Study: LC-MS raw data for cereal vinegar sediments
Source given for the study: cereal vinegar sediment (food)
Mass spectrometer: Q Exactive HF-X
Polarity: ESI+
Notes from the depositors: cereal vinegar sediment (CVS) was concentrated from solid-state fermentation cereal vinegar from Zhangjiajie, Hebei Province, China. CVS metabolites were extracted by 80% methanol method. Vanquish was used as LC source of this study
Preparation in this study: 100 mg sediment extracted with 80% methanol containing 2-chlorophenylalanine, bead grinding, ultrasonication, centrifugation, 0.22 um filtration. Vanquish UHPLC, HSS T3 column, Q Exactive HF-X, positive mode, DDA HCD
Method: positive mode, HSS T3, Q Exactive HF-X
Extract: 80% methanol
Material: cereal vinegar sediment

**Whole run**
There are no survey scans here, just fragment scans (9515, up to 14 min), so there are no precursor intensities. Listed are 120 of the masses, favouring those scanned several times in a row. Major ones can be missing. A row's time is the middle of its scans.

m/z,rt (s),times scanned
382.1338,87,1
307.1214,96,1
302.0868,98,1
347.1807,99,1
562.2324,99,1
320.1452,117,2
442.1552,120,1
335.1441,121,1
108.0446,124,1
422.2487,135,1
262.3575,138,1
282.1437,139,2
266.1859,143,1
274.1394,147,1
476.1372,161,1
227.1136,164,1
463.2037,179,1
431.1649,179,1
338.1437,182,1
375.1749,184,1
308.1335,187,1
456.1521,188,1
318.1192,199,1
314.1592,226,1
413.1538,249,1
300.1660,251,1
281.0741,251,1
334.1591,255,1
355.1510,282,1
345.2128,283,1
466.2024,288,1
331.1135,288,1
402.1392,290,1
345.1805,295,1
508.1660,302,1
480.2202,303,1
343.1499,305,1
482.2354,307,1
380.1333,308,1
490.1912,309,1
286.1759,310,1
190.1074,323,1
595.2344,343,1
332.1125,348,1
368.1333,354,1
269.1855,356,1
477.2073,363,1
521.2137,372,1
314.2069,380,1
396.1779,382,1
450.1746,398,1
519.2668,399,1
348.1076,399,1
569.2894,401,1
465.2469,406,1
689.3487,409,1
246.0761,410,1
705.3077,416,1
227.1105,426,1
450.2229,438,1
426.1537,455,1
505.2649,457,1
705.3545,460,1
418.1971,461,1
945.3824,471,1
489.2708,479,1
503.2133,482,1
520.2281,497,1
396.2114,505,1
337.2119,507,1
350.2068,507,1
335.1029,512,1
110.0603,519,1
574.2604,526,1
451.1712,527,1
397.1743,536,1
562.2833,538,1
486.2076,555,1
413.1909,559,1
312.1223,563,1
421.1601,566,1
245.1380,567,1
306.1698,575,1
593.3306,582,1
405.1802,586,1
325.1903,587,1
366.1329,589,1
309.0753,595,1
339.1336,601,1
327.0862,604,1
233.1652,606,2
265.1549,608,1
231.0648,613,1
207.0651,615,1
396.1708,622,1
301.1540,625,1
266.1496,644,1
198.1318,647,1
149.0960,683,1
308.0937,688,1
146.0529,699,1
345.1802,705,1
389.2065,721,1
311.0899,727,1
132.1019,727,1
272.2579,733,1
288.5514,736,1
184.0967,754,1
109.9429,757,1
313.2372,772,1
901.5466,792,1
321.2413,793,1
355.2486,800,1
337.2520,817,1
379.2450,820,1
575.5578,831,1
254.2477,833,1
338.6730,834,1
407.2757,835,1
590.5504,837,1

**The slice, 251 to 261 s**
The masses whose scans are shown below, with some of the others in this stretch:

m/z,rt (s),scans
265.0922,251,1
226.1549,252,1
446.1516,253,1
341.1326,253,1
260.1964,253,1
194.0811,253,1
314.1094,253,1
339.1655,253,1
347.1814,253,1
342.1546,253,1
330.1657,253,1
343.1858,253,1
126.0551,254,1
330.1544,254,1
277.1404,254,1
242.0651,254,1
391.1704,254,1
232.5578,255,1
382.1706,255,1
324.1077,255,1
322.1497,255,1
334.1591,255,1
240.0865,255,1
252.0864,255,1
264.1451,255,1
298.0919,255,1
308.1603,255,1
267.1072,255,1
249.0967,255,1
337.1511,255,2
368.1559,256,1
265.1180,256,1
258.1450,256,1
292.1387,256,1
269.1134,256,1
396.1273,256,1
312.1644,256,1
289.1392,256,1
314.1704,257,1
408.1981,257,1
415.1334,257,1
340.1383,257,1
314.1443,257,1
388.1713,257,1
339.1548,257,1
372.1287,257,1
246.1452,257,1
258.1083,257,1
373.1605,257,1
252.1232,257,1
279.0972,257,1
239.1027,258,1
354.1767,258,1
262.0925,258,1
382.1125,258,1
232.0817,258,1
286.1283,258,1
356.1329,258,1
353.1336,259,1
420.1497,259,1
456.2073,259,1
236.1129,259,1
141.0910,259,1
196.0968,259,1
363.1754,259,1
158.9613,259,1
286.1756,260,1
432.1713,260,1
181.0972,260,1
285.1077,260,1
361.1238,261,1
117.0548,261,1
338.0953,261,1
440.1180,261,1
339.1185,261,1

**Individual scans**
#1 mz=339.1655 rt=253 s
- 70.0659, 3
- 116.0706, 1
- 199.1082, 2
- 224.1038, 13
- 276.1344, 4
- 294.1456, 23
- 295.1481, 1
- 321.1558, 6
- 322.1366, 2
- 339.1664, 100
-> Ion C15H23N4O5+, likely [M+H]+ of C15H22N4O5; structure open. Estimated probability 0.84.
Peak assignments: 70.0659 C4H8N+ | 116.0706 C5H10NO2+ | 199.1082 C9H15N2O3+ (C6H8N2O2 lost) | 224.1038 C10H14N3O3+ (C5H9NO2 lost) | 294.1456 C14H20N3O4+ (CH3NO lost) | 339.1664 C15H23N4O5+ precursor

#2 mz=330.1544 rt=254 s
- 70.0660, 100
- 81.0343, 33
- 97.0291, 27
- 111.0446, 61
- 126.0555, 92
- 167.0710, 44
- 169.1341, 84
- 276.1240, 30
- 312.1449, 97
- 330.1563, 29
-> Composition C15H24NO7+; not identified further. Estimated probability 0.99.
Peak assignments: 70.0660 C4H8N+ | 81.0343 C5H5O+ | 97.0291 C5H5O2+ | 111.0446 C6H7O2+ | 126.0555 C6H8NO2+ | 167.0710 C9H11O3+ (C6H13NO4 lost) | 276.1240 C15H18NO4+ (3 H2O lost) | 312.1449 C15H22NO6+ (H2O lost) | 330.1563 C15H24NO7+ precursor

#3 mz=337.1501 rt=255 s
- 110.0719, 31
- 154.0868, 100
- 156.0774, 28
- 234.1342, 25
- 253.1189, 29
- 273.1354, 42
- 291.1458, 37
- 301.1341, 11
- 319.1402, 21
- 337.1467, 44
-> Best ion formula, uncertain: C15H21N4O5+. This ion alone may not settle the call. Estimated probability 0.64.
Peak assignments: 110.0719 C5H8N3+ | 154.0868 C8H12NO2+ (C7H9N3O3 lost) | 156.0774 C6H10N3O2+ (C9H11NO3 lost) | 253.1189 C12H17N2O4+ (C3H4N2O lost) | 273.1354 C14H17N4O2+ (CH2O2 + H2O lost) | 291.1458 C14H19N4O3+ (CH2O2 lost)

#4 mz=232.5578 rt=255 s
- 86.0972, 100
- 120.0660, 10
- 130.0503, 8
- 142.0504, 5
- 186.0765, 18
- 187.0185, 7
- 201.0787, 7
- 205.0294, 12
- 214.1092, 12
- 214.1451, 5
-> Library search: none. Formula: undetermined.

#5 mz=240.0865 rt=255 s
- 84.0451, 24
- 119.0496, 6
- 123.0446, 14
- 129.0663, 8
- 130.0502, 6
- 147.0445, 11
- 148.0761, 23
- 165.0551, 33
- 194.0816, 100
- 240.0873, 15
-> Composition C11H14NO5+; not identified further. Estimated probability 1.00.
Peak assignments: 84.0451 C4H6NO+ (C7H8O4 lost) | 119.0496 C8H7O+ (C3H7NO4 lost) | 123.0446 C7H7O2+ (C4H7NO3 lost) | 130.0502 C5H8NO3+ (C6H6O2 lost) | 147.0445 C9H7O2+ (C2H7NO3 lost) | 148.0761 C9H10NO+ (C2H4O4 lost) | 165.0551 C9H9O3+ (C2H5NO2 lost) | 194.0816 C10H12NO3+ (CH2O2 lost) | 240.0873 C11H14NO5+ precursor

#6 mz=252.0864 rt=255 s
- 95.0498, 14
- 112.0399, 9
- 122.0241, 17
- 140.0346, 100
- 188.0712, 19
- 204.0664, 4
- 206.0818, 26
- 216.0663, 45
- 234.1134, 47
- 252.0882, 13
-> Composition C12H14NO5+; not identified further. Estimated probability 0.99.
Peak assignments: 95.0498 C6H7O+ (C6H7NO4 lost) | 112.0399 C5H6NO2+ (C7H8O3 lost) | 122.0241 C6H4NO2+ (C6H10O3 lost) | 140.0346 C6H6NO3+ (C6H8O2 lost) | 188.0712 C11H10NO2+ (CH2O2 + H2O lost) | 206.0818 C11H12NO3+ (CH2O2 lost) | 216.0663 C12H10NO3+ (2 H2O lost) | 252.0882 C12H14NO5+ precursor

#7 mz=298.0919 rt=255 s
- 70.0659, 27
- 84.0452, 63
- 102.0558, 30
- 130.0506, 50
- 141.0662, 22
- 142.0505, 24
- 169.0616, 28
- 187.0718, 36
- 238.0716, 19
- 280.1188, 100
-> Best ion formula, uncertain: C13H16NO7+. Estimated probability 0.78.
Peak assignments: 70.0659 C4H8N+ | 84.0452 C4H6NO+ | 102.0558 C4H8NO2+ (C9H8O5 lost) | 130.0506 C5H8NO3+ (C8H8O4 lost) | 142.0505 C6H8NO3+ (C7H8O4 lost) | 238.0716 C11H12NO5+ (C2H4O2 lost)

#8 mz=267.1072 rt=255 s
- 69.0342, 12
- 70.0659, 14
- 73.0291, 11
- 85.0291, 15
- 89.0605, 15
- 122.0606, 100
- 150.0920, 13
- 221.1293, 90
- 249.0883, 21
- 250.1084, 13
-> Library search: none. Formula: undetermined. Low-mass fragments fit 89.0605 C4H9O2+, 85.0291 C4H5O2+, 73.0291 C3H5O2+, 70.0659 C4H8N+, 69.0342 C4H5O+.

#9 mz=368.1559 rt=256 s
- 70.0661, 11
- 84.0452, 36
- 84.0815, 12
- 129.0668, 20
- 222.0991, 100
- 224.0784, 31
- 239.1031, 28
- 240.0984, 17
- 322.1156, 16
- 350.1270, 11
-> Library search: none. Candidate ion formulas, none certain: C15H22N5O6+, score 0.56. The first would be C15H21N5O6 as [M+H]+. Under C15H22N5O6+: peaks explained: 322.1156 C13H16N5O5+, 240.0984 C10H14N3O4+, 239.1031 C11H15N2O4+, 224.0784 C8H10N5O3+, 129.0668 C5H9N2O2+, 84.0815 C5H10N+, 84.0452 C4H6NO+, 70.0661 C4H8N+. Mass differences fit C2H6O to 322.1156, C6H10O4 to 222.0991.

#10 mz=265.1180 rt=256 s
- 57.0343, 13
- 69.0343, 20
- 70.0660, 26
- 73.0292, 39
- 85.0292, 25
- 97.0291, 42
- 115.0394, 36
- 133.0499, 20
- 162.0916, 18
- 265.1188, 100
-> Composition C13H17N2O4+; not identified further. Estimated probability 0.97.
Peak assignments: 57.0343 C3H5O+ | 69.0343 C4H5O+ (C9H12N2O3 lost) | 70.0660 C4H8N+ (C9H9NO4 lost) | 73.0292 C3H5O2+ (C10H12N2O2 lost) | 85.0292 C4H5O2+ (C9H12N2O2 lost) | 97.0291 C5H5O2+ (C8H12N2O2 lost) | 115.0394 C5H7O3+ (C8H10N2O lost) | 133.0499 C5H9O4+ (C8H8N2 lost) | 162.0916 C10H12NO+ (C3H5NO3 lost) | 265.1188 C13H17N2O4+ precursor

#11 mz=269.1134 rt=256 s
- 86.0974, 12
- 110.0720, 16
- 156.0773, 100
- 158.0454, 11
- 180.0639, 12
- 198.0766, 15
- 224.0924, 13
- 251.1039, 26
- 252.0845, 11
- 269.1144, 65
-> Best ion formula, uncertain: C12H17N2O5+. This ion alone may not settle the call.

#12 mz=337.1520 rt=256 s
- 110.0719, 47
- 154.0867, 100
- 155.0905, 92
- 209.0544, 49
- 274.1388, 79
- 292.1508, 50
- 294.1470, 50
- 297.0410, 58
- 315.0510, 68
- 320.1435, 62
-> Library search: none. Formula: undetermined. Mass differences fit HNCO to 294.1470. Low-mass fragments fit 154.0867 C8H12NO2+, 110.0719 C5H8N3+. Often a marker: 110.0719 (histidine immonium); isomers are possible.

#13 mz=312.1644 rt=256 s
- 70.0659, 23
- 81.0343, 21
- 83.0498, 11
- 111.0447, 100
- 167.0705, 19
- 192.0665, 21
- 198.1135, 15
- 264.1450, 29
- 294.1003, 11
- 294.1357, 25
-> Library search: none. Candidate ion formulas, none certain: C12H26NO8+, score 0.51. Under C12H26NO8+: assigned product ions: 264.1450 C11H22NO6+, 198.1135 C10H16NO3+, 167.0705 C9H11O3+, 111.0447 C6H7O2+, 83.0498 C5H7O+, 81.0343 C5H5O+.

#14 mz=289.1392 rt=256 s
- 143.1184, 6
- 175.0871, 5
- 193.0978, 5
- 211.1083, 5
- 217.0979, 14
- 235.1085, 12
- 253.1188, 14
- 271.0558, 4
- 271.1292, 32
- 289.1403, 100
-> Ion C12H21N2O6+, likely [M+H]+ of C12H20N2O6; structure open. Estimated probability 0.97.
Candidates for C12H20N2O6 [M+H]+, with the chance of each: 13% 4-[6-(2,3,4-trihydroxybutyl)pyrazin-2-yl]butane-1,2,3-triol, OCC(O)C(O)Cc1cncc(CC(O)C(O)CO)n1 | 9% 1-[5-(3,4-dihydroxybutyl)pyrazin-2-yl]butane-1,2,3,4-tetrol, OCC(O)CCc1cnc(C(O)C(O)C(O)CO)cn1 | 6% 4-[5-(2,3,4-trihydroxybutyl)pyrazin-2-yl]butane-1,2,3-triol, OCC(O)C(O)Cc1cnc(CC(O)C(O)CO)cn1 (in silico) | 3% 1-[5-(4,4-dihydroxybutyl)pyrazin-2-yl]butane-1,2,3,4-tetrol, OCC(O)C(O)C(O)c1cnc(CCCC(O)O)cn1 | 69% other
Peak assignments: 143.1184 C7H15N2O+ (C5H6O5 lost) | 175.0871 C10H11N2O+ | 193.0978 C10H13N2O2+ | 211.1083 C10H15N2O3+ (C2H6O3 lost) | 217.0979 C12H13N2O2+ | 235.1085 C12H15N2O3+ (3 H2O lost) | 253.1188 C12H17N2O4+ (2 H2O lost) | 271.1292 C12H19N2O5+ (H2O lost) | 289.1403 C12H21N2O6+ precursor

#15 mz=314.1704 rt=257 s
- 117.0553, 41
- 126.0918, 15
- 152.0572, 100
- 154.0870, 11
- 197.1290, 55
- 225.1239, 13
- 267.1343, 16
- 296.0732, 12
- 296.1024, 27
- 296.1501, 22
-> Best ion formula, uncertain: C14H24N3O5+. This spectrum alone may not be enough to confirm it.

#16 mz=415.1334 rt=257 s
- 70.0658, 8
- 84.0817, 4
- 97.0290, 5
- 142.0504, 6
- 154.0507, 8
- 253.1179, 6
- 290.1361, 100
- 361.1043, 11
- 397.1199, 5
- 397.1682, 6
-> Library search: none. Formula: undetermined. Mass differences fit 3 H2O to 361.1043. Low-mass fragments fit 154.0507 C7H8NO3+, 142.0504 C6H8NO3+, 70.0658 C4H8N+.

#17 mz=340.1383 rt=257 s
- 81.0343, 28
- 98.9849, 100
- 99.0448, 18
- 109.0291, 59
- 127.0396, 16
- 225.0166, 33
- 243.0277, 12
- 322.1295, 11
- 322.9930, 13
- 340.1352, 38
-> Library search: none. Formula: undetermined. Mass differences fit H2O to 322.1295. Low-mass fragments fit 127.0396 C6H7O3+, 109.0291 C6H5O2+, 99.0448 C5H7O2+, 81.0343 C5H5O+.

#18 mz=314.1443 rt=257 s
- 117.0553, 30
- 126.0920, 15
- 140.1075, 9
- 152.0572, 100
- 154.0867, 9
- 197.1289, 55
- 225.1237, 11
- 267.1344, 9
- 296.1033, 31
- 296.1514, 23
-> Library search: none. Formula: undetermined. Low-mass fragments fit 154.0867 C8H12NO2+, 140.1075 C8H14NO+, 126.0920 C7H12NO+, 117.0553 C5H9O3+.

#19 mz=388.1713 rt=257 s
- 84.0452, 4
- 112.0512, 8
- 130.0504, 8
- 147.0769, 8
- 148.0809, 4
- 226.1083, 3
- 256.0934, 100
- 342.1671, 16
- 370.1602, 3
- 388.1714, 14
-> Ion C16H26N3O8+; neutral C16H25N3O8, RDBE 6; structure open.
Peak assignments: 84.0452 C4H6NO+ | 112.0512 C4H6N3O+ | 130.0504 C5H8NO3+ | 147.0769 C5H11N2O3+ | 256.0934 C10H14N3O5+ (C6H12O3 lost) | 342.1671 C15H24N3O6+ (CH2O2 lost) | 388.1714 C16H26N3O8+ precursor

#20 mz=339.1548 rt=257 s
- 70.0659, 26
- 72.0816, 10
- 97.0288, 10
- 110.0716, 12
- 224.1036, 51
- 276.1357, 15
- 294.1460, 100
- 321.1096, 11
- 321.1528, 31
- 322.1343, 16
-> Best ion formula, uncertain: C16H23N2O6+.

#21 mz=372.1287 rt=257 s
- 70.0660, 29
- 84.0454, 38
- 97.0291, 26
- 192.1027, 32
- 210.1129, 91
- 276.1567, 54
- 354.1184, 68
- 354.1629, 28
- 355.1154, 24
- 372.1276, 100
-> Ion C16H22NO9+, likely [M+H]+ of C16H21NO9; structure open. Estimated probability 0.83.
Peak assignments: 70.0660 C4H8N+ | 84.0454 C4H6NO+ | 97.0291 C5H5O2+ | 192.1027 C11H14NO2+ (C5H8O7 lost) | 210.1129 C11H16NO3+ (C5H6O6 lost) | 372.1276 C16H22NO9+ precursor

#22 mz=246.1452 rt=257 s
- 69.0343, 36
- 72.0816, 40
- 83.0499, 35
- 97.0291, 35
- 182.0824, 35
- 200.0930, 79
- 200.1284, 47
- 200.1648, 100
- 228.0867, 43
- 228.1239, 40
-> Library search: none. Formula: undetermined. Low-mass fragments fit 97.0291 C5H5O2+, 83.0499 C5H7O+, 72.0816 C4H10N+, 69.0343 C4H5O+.

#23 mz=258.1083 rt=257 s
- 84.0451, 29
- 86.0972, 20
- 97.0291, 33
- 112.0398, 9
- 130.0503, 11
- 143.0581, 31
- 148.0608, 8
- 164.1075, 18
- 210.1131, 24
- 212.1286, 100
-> Best ion formula, uncertain: C10H16N3O5+.

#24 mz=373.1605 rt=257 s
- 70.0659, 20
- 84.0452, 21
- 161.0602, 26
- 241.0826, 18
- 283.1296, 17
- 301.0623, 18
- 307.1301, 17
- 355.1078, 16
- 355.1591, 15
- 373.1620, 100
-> Best ion formula, uncertain: C16H25N2O8+. This ion alone may not settle the call. Estimated probability 0.54.
Peak assignments: 70.0659 C4H8N+ | 84.0452 C4H6NO+ | 161.0602 C10H9O2+ | 241.0826 C10H13N2O5+ (C6H12O3 lost) | 283.1296 C13H19N2O5+ (C3H6O3 lost) | 307.1301 C15H19N2O5+ | 373.1620 C16H25N2O8+ precursor

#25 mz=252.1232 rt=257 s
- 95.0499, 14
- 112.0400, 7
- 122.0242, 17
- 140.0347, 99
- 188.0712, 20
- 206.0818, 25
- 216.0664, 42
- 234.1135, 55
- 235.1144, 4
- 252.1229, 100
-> Composition C13H18NO4+; not identified further. Estimated probability 1.00.
Peak assignments: 95.0499 C6H7O+ (C7H11NO3 lost) | 112.0400 C5H6NO2+ (C8H12O2 lost) | 122.0242 C6H4NO2+ (C7H14O2 lost) | 140.0347 C6H6NO3+ (C7H12O lost) | 188.0712 C11H10NO2+ | 206.0818 C11H12NO3+ (C2H6O lost) | 234.1135 C13H16NO3+ (H2O lost) | 252.1229 C13H18NO4+ precursor

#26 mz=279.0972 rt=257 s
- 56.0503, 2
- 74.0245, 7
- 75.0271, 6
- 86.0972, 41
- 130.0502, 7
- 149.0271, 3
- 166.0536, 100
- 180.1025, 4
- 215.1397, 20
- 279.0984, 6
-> Composition C13H15N2O5+; not identified further. This ion alone may not settle the call. Estimated probability 0.95.
Peak assignments: 74.0245 C2H4NO2+ | 130.0502 C5H8NO3+ (C8H7NO2 lost) | 166.0536 C11H6N2+• | 279.0984 C13H15N2O5+ precursor

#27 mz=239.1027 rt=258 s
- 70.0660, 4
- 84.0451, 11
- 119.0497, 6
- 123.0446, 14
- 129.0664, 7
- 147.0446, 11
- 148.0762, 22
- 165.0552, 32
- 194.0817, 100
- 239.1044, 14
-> Composition C11H15N2O4+; not identified further. Estimated probability 1.00.
Peak assignments: 70.0660 C4H8N+ (C7H7NO4 lost) | 84.0451 C4H6NO+ (C7H9NO3 lost) | 119.0497 C8H7O+ (C3H8N2O3 lost) | 123.0446 C7H7O2+ (C4H8N2O2 lost) | 129.0664 C5H9N2O2+ (C6H6O2 lost) | 147.0446 C9H7O2+ (C2H8N2O2 lost) | 148.0762 C9H10NO+ (C2H5NO3 lost) | 165.0552 C9H9O3+ (C2H6N2O lost) | 194.0817 C10H12NO3+ (CH3NO lost) | 239.1044 C11H15N2O4+ precursor

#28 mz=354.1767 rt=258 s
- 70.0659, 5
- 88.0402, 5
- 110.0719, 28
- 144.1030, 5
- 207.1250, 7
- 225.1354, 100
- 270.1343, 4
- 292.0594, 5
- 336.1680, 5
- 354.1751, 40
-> Best ion formula, uncertain: C15H24N5O5+. Estimated probability 0.72.
Peak assignments: 70.0659 C4H8N+ | 88.0402 C3H6NO2+ | 110.0719 C5H8N3+ | 144.1030 C7H14NO2+ | 207.1250 C10H15N4O+ (C5H9NO4 lost) | 225.1354 C10H17N4O2+ (C5H7NO3 lost) | 270.1343 C13H20NO5+ (C2H4N4 lost) | 336.1680 C15H22N5O4+ (H2O lost) | 354.1751 C15H24N5O5+ precursor

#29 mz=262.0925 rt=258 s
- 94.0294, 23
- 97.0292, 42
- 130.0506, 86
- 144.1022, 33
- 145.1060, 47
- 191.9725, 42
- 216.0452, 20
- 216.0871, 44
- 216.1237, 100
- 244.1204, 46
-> Best ion formula, uncertain: C10H16NO7+. This ion alone may not settle the call. Estimated probability 0.85.
Peak assignments: 94.0294 C5H4NO+ (C5H12O6 lost) | 97.0292 C5H5O2+ (C5H11NO5 lost) | 130.0506 C5H8NO3+ (C5H8O4 lost) | 144.1022 C7H14NO2+ (C3H2O5 lost) | 216.0871 C9H14NO5+ (CH2O2 lost)

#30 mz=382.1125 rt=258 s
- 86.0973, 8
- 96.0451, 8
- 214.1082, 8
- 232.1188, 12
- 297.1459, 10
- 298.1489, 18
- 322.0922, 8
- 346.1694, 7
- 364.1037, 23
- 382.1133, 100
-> Best ion formula, uncertain: C15H21NNaO9+.

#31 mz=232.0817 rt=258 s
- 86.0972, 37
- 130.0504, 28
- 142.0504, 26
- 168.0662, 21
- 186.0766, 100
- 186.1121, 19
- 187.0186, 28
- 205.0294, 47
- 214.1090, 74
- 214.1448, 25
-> Best ion formula, uncertain: C9H14NO6+. Estimated probability 0.82.
Peak assignments: 86.0972 C5H12N+ (C4H2O6 lost) | 130.0504 C5H8NO3+ (C4H6O3 lost) | 142.0504 C6H8NO3+ (C3H6O3 lost) | 168.0662 C8H10NO3+ (CH2O2 + H2O lost) | 186.0766 C8H12NO4+ (CH2O2 lost)

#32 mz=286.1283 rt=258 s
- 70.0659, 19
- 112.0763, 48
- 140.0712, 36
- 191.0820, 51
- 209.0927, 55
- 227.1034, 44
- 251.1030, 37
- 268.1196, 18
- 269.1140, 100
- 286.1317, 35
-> Likely calcium adduct ion: CaC7H24N3O6+. Estimated probability 0.52.

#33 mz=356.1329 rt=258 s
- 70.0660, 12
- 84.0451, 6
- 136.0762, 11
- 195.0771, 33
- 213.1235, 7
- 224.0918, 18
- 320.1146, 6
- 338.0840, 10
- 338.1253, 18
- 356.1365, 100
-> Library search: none. Formula: undetermined. Mass differences fit H2O to 338.1253, 2 H2O to 320.1146, C5H8O4 to 224.0918. Low-mass fragments fit 136.0762 C8H10NO+, 84.0451 C4H6NO+, 70.0660 C4H8N+. Often a marker: 136.0762 (tyrosine immonium), 84.0451 (glutamate or glutamine fragment), 70.0660 (proline immonium); isomers are possible.

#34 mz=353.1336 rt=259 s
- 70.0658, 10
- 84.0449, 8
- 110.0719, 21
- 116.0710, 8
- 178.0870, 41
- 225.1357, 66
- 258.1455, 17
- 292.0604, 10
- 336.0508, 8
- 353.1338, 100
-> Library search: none. Candidate ion formulas, none certain: C10H22N6O6P+, score 0.11. Low-mass fragments fit 116.0710 C5H10NO2+, 110.0719 C5H8N3+, 84.0449 C4H6NO+, 70.0658 C4H8N+. Often a marker: 110.0719 (histidine immonium), 70.0658 (proline immonium); isomers are possible.

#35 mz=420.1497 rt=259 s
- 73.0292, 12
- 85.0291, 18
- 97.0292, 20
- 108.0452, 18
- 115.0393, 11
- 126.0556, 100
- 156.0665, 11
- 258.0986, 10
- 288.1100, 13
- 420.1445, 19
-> Composition C17H26NO11+; not identified further. Estimated probability 1.00.
Peak assignments: 73.0292 C3H5O2+ | 85.0291 C4H5O2+ | 97.0292 C5H5O2+ | 108.0452 C6H6NO+ | 115.0393 C5H7O3+ | 126.0556 C6H8NO2+ | 156.0665 C7H10NO3+ | 258.0986 C11H16NO6+ (C6H10O5 lost) | 288.1100 C12H18NO7+ (C5H8O4 lost)

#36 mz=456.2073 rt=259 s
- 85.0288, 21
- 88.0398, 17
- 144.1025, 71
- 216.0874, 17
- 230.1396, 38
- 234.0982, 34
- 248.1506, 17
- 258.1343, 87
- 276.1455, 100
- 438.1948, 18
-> Ion C18H34NO12+, likely [M+H]+ of C18H33NO12; structure open. Estimated probability 0.99.
Peak assignments: 85.0288 C4H5O2+ | 88.0398 C3H6NO2+ | 144.1025 C7H14NO2+ | 216.0874 C9H14NO5+ | 230.1396 C11H20NO4+ | 234.0982 C9H16NO6+ | 248.1506 C11H22NO5+ | 258.1343 C12H20NO5+ (C6H14O7 lost) | 276.1455 C12H22NO6+ (C6H12O6 lost)

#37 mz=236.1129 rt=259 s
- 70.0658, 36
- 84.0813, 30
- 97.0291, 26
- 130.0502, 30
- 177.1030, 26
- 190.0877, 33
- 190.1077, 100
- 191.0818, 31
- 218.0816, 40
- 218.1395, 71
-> Best ion formula, uncertain: C9H18NO6+. Estimated probability 0.80.
Peak assignments: 70.0658 C4H8N+ (C5H10O6 lost) | 84.0813 C5H10N+ (C4H8O6 lost) | 97.0291 C5H5O2+ | 130.0502 C5H8NO3+ (C4H10O3 lost) | 190.1077 C8H16NO4+ (CH2O2 lost)

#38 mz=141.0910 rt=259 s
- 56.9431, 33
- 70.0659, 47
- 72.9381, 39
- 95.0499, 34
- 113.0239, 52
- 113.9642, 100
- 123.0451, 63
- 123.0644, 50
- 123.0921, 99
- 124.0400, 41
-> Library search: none. Formula: undetermined. Mass differences fit C2H6O to 95.0499. Low-mass fragments fit 95.0499 C6H7O+, 70.0659 C4H8N+. Often a marker: 70.0659 (proline immonium); isomers are possible.

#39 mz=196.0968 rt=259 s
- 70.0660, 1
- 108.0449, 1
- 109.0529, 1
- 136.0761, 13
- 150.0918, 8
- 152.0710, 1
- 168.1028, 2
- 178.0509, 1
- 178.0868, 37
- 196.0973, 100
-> Composition C10H14NO3+; not identified further. Estimated probability 1.00.
Peak assignments: 136.0761 C8H10NO+ (C2H4O2 lost) | 150.0918 C9H12NO+ (CH2O2 lost) | 168.1028 C9H14NO2+ (CO lost) | 178.0868 C10H12NO2+ (H2O lost) | 196.0973 C10H14NO3+ precursor

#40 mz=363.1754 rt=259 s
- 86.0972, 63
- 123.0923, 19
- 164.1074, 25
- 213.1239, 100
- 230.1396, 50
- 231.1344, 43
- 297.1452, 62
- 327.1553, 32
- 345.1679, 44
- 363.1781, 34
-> Ion C15H27N2O8+, likely [M+H]+ of C15H26N2O8; structure open. Estimated probability 0.75.
Peak assignments: 86.0972 C5H12N+ | 123.0923 C7H11N2+ | 164.1074 C10H14NO+ (C5H13NO7 lost) | 213.1239 C10H17N2O3+ (C5H10O5 lost) | 230.1396 C11H20NO4+ (C4H7NO4 lost) | 231.1344 C10H19N2O4+ (C5H8O4 lost) | 297.1452 C14H21N2O5+ | 327.1553 C15H23N2O6+ (2 H2O lost) | 345.1679 C15H25N2O7+ (H2O lost) | 363.1781 C15H27N2O8+ precursor

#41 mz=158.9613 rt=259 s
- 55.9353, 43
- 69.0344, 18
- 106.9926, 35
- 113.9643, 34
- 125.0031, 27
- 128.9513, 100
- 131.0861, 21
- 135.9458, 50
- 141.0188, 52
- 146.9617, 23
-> Likely salt cluster ion. Estimated probability 0.80.

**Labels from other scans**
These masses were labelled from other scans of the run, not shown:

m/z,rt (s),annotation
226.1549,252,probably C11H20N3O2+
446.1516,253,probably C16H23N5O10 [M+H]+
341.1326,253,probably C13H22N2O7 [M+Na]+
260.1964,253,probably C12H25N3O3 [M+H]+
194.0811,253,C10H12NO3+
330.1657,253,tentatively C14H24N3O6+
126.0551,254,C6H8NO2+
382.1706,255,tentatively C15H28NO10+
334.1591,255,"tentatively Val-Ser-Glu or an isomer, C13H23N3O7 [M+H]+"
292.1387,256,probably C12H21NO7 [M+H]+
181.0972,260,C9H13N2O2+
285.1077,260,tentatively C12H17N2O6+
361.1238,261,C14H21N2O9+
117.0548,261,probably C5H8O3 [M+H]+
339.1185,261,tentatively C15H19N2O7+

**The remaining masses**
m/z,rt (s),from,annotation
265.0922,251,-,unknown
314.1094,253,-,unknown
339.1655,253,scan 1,probably C15H22N4O5 [M+H]+
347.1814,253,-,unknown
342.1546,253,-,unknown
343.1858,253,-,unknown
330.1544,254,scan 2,C15H24NO7+
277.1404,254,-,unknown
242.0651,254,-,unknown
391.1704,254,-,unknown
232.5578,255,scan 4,unknown
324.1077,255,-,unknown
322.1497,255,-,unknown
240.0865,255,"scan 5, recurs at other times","C11H14NO5+ (perhaps background, or a peak's tail)"
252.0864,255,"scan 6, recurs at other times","C12H14NO5+ (perhaps background, or a peak's tail)"
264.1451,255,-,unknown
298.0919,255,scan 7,tentatively C13H16NO7+
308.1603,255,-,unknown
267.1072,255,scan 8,unknown
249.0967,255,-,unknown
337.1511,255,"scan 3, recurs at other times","tentatively C15H21N4O5+ (perhaps background, or a peak's tail)"
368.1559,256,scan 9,unknown
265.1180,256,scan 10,C13H17N2O4+
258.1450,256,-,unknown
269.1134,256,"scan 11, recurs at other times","tentatively C12H17N2O5+ (perhaps background, or a peak's tail)"
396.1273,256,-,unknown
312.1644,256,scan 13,unknown
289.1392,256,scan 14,probably C12H20N2O6 [M+H]+
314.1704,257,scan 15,tentatively C14H24N3O5+
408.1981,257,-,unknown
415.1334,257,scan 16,unknown
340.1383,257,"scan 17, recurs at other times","unknown (perhaps background, or a peak's tail)"
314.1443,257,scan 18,unknown
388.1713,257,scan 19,C16H26N3O8+
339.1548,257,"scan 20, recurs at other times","tentatively C16H23N2O6+ (perhaps background, or a peak's tail)"
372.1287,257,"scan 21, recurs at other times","probably C16H21NO9 [M+H]+ (perhaps background, or a peak's tail)"
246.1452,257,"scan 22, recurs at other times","unknown (perhaps background, or a peak's tail)"
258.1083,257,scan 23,tentatively C10H16N3O5+
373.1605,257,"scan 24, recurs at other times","tentatively C16H25N2O8+ (perhaps background, or a peak's tail)"
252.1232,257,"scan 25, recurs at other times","C13H18NO4+ (perhaps background, or a peak's tail)"
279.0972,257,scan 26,probably C13H15N2O5+
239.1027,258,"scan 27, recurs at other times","C11H15N2O4+ (perhaps background, or a peak's tail)"
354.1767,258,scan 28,tentatively C15H24N5O5+
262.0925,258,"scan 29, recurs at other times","tentatively C10H16NO7+ (perhaps background, or a peak's tail)"
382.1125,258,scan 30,tentatively C15H21NNaO9+
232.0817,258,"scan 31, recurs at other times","tentatively C9H14NO6+ (perhaps background, or a peak's tail)"
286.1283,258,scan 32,probably a calcium adduct ion
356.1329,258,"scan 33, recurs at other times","unknown (perhaps background, or a peak's tail)"
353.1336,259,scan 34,unknown
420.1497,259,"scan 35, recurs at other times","C17H26NO11+ (perhaps background, or a peak's tail)"
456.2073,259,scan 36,probably C18H33NO12 [M+H]+
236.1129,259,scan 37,tentatively C9H18NO6+
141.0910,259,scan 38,unknown
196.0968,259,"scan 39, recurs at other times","C10H14NO3+ (perhaps background, or a peak's tail)"
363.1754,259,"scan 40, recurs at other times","probably C15H26N2O8 [M+H]+ (perhaps background, or a peak's tail)"
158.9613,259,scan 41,probably a salt cluster ion
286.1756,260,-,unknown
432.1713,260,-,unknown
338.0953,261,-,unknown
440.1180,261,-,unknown